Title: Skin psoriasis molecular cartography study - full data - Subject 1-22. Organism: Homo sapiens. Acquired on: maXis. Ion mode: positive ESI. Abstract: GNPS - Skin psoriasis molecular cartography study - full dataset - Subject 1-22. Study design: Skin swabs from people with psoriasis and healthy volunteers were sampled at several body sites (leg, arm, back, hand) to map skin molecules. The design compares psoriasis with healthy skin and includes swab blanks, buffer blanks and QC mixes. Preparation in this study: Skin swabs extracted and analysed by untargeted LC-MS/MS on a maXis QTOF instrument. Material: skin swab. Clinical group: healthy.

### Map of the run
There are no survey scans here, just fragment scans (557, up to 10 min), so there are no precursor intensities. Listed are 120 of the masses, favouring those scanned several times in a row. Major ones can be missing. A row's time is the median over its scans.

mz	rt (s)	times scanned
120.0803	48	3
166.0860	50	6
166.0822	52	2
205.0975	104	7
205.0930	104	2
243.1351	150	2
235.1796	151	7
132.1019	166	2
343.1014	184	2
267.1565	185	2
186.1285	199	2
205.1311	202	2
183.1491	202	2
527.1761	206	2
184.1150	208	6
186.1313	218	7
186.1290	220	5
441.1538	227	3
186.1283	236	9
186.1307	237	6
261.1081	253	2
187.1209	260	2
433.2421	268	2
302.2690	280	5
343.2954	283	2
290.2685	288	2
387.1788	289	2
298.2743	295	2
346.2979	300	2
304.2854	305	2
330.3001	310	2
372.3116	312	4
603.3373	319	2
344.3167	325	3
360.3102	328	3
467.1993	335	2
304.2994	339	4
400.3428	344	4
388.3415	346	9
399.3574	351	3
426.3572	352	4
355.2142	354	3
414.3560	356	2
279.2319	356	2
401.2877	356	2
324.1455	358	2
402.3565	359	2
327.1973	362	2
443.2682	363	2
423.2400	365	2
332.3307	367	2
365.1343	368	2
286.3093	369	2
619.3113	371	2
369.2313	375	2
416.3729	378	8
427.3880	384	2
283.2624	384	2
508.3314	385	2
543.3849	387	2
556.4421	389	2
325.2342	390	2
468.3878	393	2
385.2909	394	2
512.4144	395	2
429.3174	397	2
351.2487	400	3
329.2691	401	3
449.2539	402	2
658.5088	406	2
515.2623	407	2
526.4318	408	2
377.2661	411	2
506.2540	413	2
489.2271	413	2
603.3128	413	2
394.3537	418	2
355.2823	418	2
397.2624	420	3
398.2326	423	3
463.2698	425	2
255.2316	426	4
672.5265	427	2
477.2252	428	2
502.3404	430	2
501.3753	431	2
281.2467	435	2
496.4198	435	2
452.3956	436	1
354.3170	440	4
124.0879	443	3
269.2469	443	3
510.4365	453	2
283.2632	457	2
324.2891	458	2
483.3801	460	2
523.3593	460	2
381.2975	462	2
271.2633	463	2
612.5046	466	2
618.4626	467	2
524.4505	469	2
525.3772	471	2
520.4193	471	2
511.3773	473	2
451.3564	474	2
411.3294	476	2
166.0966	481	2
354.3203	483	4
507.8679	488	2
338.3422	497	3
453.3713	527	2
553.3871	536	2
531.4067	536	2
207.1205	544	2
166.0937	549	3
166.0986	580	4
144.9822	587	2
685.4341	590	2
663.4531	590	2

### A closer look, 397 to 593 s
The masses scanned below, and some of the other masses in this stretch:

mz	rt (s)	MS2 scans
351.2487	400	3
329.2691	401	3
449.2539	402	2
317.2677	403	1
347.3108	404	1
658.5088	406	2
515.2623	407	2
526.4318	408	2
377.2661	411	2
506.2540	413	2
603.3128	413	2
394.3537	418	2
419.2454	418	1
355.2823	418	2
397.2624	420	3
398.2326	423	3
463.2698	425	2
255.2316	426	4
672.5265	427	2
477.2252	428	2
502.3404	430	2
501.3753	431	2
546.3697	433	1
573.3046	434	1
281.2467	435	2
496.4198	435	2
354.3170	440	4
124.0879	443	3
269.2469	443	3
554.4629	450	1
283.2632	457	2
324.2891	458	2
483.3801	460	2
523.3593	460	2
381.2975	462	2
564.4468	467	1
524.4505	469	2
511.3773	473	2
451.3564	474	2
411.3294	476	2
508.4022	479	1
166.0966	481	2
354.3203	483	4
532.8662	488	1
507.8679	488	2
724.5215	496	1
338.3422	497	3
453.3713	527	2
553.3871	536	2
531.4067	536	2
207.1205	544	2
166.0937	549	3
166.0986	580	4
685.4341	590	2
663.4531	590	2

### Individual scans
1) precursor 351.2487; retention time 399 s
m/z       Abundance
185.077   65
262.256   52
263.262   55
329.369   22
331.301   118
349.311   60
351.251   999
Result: The ion is C19H36NaO4+. Another ion of the same compound would help confirm this.

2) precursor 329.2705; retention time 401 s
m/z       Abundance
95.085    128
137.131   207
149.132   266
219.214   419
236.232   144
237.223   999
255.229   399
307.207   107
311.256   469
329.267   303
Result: The ion is C19H37O4+. A better scan would help confirm this.

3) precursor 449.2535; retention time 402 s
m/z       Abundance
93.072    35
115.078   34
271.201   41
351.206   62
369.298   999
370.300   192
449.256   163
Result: [M+Na]+ of C20H42O7S; probably 2-[2-(2-tetradecoxyethoxy)ethoxy]ethyl hydrogen sulfate, CCCCCCCCCCCCCCOCCOCCOCCOS(=O)(=O)O or a near isomer. Class: Organic sulfuric acids and derivatives.
Annotated peaks: 449.256 C20H42NaO7S+ (precursor); 369.298 C20H42NaO4+ (SO3 lost)

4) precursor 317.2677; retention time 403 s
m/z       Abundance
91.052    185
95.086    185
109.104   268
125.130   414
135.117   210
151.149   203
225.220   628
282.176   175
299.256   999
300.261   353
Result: A weak lead: MG 15:0, C18H36O4, [M+H]+.

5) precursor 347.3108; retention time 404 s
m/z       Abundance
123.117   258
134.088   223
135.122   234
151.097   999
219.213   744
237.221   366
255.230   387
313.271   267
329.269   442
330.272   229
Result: Low-mass fragments fit 123.117 C9H15+.

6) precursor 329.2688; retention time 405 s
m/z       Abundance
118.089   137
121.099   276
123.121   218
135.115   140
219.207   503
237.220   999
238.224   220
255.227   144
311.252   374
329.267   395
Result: The ion is C19H37O4+. A better scan would help confirm this. Much of the strong signal is not assigned to this ion.

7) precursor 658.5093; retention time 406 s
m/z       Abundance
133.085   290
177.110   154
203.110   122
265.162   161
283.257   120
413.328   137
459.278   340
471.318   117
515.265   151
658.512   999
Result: Tentative composition C33H72NO11+. A better scan would help confirm this.

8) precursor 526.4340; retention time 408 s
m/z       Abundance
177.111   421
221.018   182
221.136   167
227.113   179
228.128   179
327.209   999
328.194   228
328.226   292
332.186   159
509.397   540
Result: Tentative composition C27H60NO8+. A better scan would help confirm this.

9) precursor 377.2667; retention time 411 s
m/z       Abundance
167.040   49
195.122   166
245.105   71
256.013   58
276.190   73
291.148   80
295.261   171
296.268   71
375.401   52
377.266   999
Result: The ion is C21H38NaO4+. Another ion of the same compound would help confirm this.

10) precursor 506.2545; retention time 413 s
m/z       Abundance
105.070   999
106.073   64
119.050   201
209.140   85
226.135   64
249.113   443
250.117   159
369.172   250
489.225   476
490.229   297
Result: The ion is C30H36NO6+.
Annotated peaks: 489.225 C30H33O6+ (NH3 lost); 249.113 C14H17O4+; 209.140 C9H21O5+; 119.050 C8H7O+; 105.070 C8H9+

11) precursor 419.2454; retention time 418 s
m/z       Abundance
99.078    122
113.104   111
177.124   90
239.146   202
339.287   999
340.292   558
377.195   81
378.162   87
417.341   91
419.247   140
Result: Ion C19H40NaO6S+, likely [M+Na]+ of C19H40O6S; structure open.
Ranked candidates for C19H40O6S [M+Na]+: 2-(2-pentadecoxyethoxy)ethyl hydrogen sulfate, CCCCCCCCCCCCCCCOCCOCCOS(=O)(=O)O 0.19; 1,3-bis(2-ethylhexoxy)propan-2-yl hydrogen sulfate, CCCCC(CC)COCC(COCC(CC)CCCC)OS(=O)(=O)O 0.07; [(2R)-3-hexadecoxy-2-hydroxypropyl] hydrogen sulfate, CCCCCCCCCCCCCCCCOCC(O)COS(=O)(=O)O 0.06; 1,3-bis(6-methylheptoxy)propan-2-yl hydrogen sulfate, CC(C)CCCCCOCC(COCCCCCC(C)C)OS(=O)(=O)O 0.05; other 0.63
Annotated peaks: 419.247 C19H40NaO6S+ (precursor); 377.195 C16H34NaO6S+ (C3H6 lost); 339.287 C19H40NaO3+ (SO3 lost); 239.146 C12H24NaOS+

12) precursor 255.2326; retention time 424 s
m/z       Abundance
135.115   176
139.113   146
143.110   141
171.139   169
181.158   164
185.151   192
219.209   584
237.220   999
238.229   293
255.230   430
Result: The ion is C16H31O2+. Possibly formed in the source.
Annotated peaks: 255.230 C16H31O2+ (precursor); 237.220 C16H29O+ (H2O lost); 181.158 C12H21O+ (C4H10O lost); 171.139 C10H19O2+ (C6H12 lost); 139.113 C9H15O+

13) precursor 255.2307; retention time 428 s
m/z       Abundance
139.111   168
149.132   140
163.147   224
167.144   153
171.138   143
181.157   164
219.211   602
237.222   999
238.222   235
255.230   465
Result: The ion is C16H31O2+.
Annotated peaks: 255.230 C16H31O2+ (precursor); 237.222 C16H29O+ (H2O lost); 219.211 C16H27+ (2 H2O lost); 181.157 C12H21O+ (C4H10O lost); 171.138 C10H19O2+ (C6H12 lost); 167.144 C11H19O+ (C5H12O lost); 139.111 C9H15O+

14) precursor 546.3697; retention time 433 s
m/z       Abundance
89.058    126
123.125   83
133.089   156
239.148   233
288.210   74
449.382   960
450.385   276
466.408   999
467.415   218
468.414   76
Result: The ion is C25H56NO9S+.

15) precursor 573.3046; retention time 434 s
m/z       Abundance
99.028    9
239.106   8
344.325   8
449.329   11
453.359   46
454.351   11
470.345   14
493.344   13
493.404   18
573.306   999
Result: Unassigned.

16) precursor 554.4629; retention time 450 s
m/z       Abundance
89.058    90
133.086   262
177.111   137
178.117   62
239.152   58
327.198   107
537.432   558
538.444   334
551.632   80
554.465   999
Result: The ion is C29H64NO8+. Another ion of the same compound would help confirm this.
Annotated peaks: 554.465 C29H64NO8+ (precursor); 537.432 C29H61O8+ (NH3 lost); 239.152 C13H21NO3+•

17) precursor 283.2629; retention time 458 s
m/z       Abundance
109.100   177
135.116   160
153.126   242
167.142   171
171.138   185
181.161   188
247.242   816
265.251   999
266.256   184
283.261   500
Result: The ion is C18H35O2+.
Annotated peaks: 283.261 C18H35O2+ (precursor); 265.251 C18H33O+ (H2O lost); 247.242 C18H31+ (2 H2O lost); 171.138 C10H19O2+; 167.142 C11H19O+; 135.116 C10H15+; 109.100 C8H13+

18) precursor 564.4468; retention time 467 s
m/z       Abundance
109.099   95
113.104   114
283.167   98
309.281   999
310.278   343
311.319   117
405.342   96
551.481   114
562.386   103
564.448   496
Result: Tentative composition C30H62NO8+. A better scan would help confirm this.

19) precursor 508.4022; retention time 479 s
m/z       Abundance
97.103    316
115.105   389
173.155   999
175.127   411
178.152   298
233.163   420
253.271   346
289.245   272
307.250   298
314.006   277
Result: Unassigned.

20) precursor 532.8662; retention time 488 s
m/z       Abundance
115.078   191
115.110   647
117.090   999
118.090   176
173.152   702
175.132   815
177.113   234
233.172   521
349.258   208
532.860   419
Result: No annotation.

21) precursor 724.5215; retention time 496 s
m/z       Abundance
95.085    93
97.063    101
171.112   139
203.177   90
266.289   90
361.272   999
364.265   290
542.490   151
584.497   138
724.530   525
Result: A weak lead: PE O-36:5, C41H74NO7P, [M+H]+.
Annotated peaks: 724.530 C41H75NO7P+ (precursor); 542.490 C36H64NO2+; 364.265 C25H34NO+; 361.272 C23H37O3+; 95.085 C7H11+

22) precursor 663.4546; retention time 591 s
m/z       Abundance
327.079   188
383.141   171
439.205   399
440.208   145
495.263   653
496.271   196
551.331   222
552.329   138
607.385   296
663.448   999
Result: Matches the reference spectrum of Tris(2,4-di-tert-butylphenyl)phosphate. Formula C42H63O4P, ion [M+H]+, structure c1(C(C)(C)C)cc(C(C)(C)C)ccc1OP(=O)(Oc1ccc(C(C)(C)C)cc1C(C)(C)C)Oc1ccc(C(C)(C)C)cc1C(C)(C)C. Belongs to Organic acids and derivatives / Organic phosphoric acids and derivatives.
Annotated peaks: 663.448 C42H64O4P+ (precursor); 551.331 C34H48O4P+; 496.271 C30H41O4P+•; 495.263 C30H40O4P+; 439.205 C26H32O4P+; 383.141 C22H24O4P+

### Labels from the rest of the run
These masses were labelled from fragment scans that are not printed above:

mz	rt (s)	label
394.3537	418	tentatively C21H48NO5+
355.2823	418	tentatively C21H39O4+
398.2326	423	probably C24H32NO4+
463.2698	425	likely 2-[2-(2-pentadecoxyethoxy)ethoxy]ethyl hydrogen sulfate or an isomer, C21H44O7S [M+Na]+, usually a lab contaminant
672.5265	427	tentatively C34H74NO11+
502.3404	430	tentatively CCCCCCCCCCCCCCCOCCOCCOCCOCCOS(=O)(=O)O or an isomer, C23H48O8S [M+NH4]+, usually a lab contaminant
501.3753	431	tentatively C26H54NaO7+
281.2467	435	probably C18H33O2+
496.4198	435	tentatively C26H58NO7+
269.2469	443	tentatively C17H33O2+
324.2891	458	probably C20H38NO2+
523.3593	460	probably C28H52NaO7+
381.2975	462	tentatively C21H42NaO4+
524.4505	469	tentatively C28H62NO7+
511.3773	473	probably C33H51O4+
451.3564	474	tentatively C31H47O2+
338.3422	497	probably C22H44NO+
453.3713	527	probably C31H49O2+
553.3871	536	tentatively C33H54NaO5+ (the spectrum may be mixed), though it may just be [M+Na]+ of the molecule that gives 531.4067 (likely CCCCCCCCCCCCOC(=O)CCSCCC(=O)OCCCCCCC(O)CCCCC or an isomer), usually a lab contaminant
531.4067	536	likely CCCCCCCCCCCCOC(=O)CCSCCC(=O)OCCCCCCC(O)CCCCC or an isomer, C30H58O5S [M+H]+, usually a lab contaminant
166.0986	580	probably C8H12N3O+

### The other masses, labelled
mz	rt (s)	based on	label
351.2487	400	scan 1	probably C19H36NaO4+
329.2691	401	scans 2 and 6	probably C19H37O4+
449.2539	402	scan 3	likely 2-[2-(2-tetradecoxyethoxy)ethoxy]ethyl hydrogen sulfate or an isomer, C20H42O7S [M+Na]+, usually a lab contaminant
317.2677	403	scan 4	tentatively MG 15:0, C18H36O4 [M+H]+
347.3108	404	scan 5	unknown
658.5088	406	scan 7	tentatively C33H72NO11+
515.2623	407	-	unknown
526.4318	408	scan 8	tentatively C27H60NO8+
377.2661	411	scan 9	probably C21H38NaO4+
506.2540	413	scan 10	C30H36NO6+
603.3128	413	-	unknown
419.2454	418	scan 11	probably C19H40O6S [M+Na]+
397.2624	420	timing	probably [M+H]+ of the molecule that gives 419.2454 (C19H40O6S)
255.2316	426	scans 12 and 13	C16H31O2+
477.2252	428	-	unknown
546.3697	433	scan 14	probably C25H56NO9S+
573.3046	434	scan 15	unknown
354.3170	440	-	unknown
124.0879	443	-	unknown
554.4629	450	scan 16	probably C29H64NO8+, in a PEG-type series, so probably a contaminant
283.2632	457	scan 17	C18H35O2+
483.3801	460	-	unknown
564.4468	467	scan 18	tentatively C30H62NO8+
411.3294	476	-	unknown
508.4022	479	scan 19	unknown
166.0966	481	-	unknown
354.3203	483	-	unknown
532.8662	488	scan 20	unknown
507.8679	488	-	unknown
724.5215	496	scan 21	tentatively PE O-36:5, C41H74NO7P [M+H]+
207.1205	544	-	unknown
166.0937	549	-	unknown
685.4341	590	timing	probably [M+Na]+ of the molecule that gives 663.4531 (putatively Tris(2,4-di-tert-butylphenyl)phosphate), usually a lab contaminant
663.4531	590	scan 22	putatively Tris(2,4-di-tert-butylphenyl)phosphate, C42H63O4P [M+H]+, usually a lab contaminant

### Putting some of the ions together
- At 418 s, 2 masses probably come from one molecule, C19H40O6S: 419.2454 [M+Na]+ and 397.2624 [M+H]+.
- At 590 s, 2 masses probably come from one molecule, putatively Tris(2,4-di-tert-butylphenyl)phosphate (C42H63O4P), usually a lab contaminant: 663.4531 [M+H]+ and 685.4341 [M+Na]+.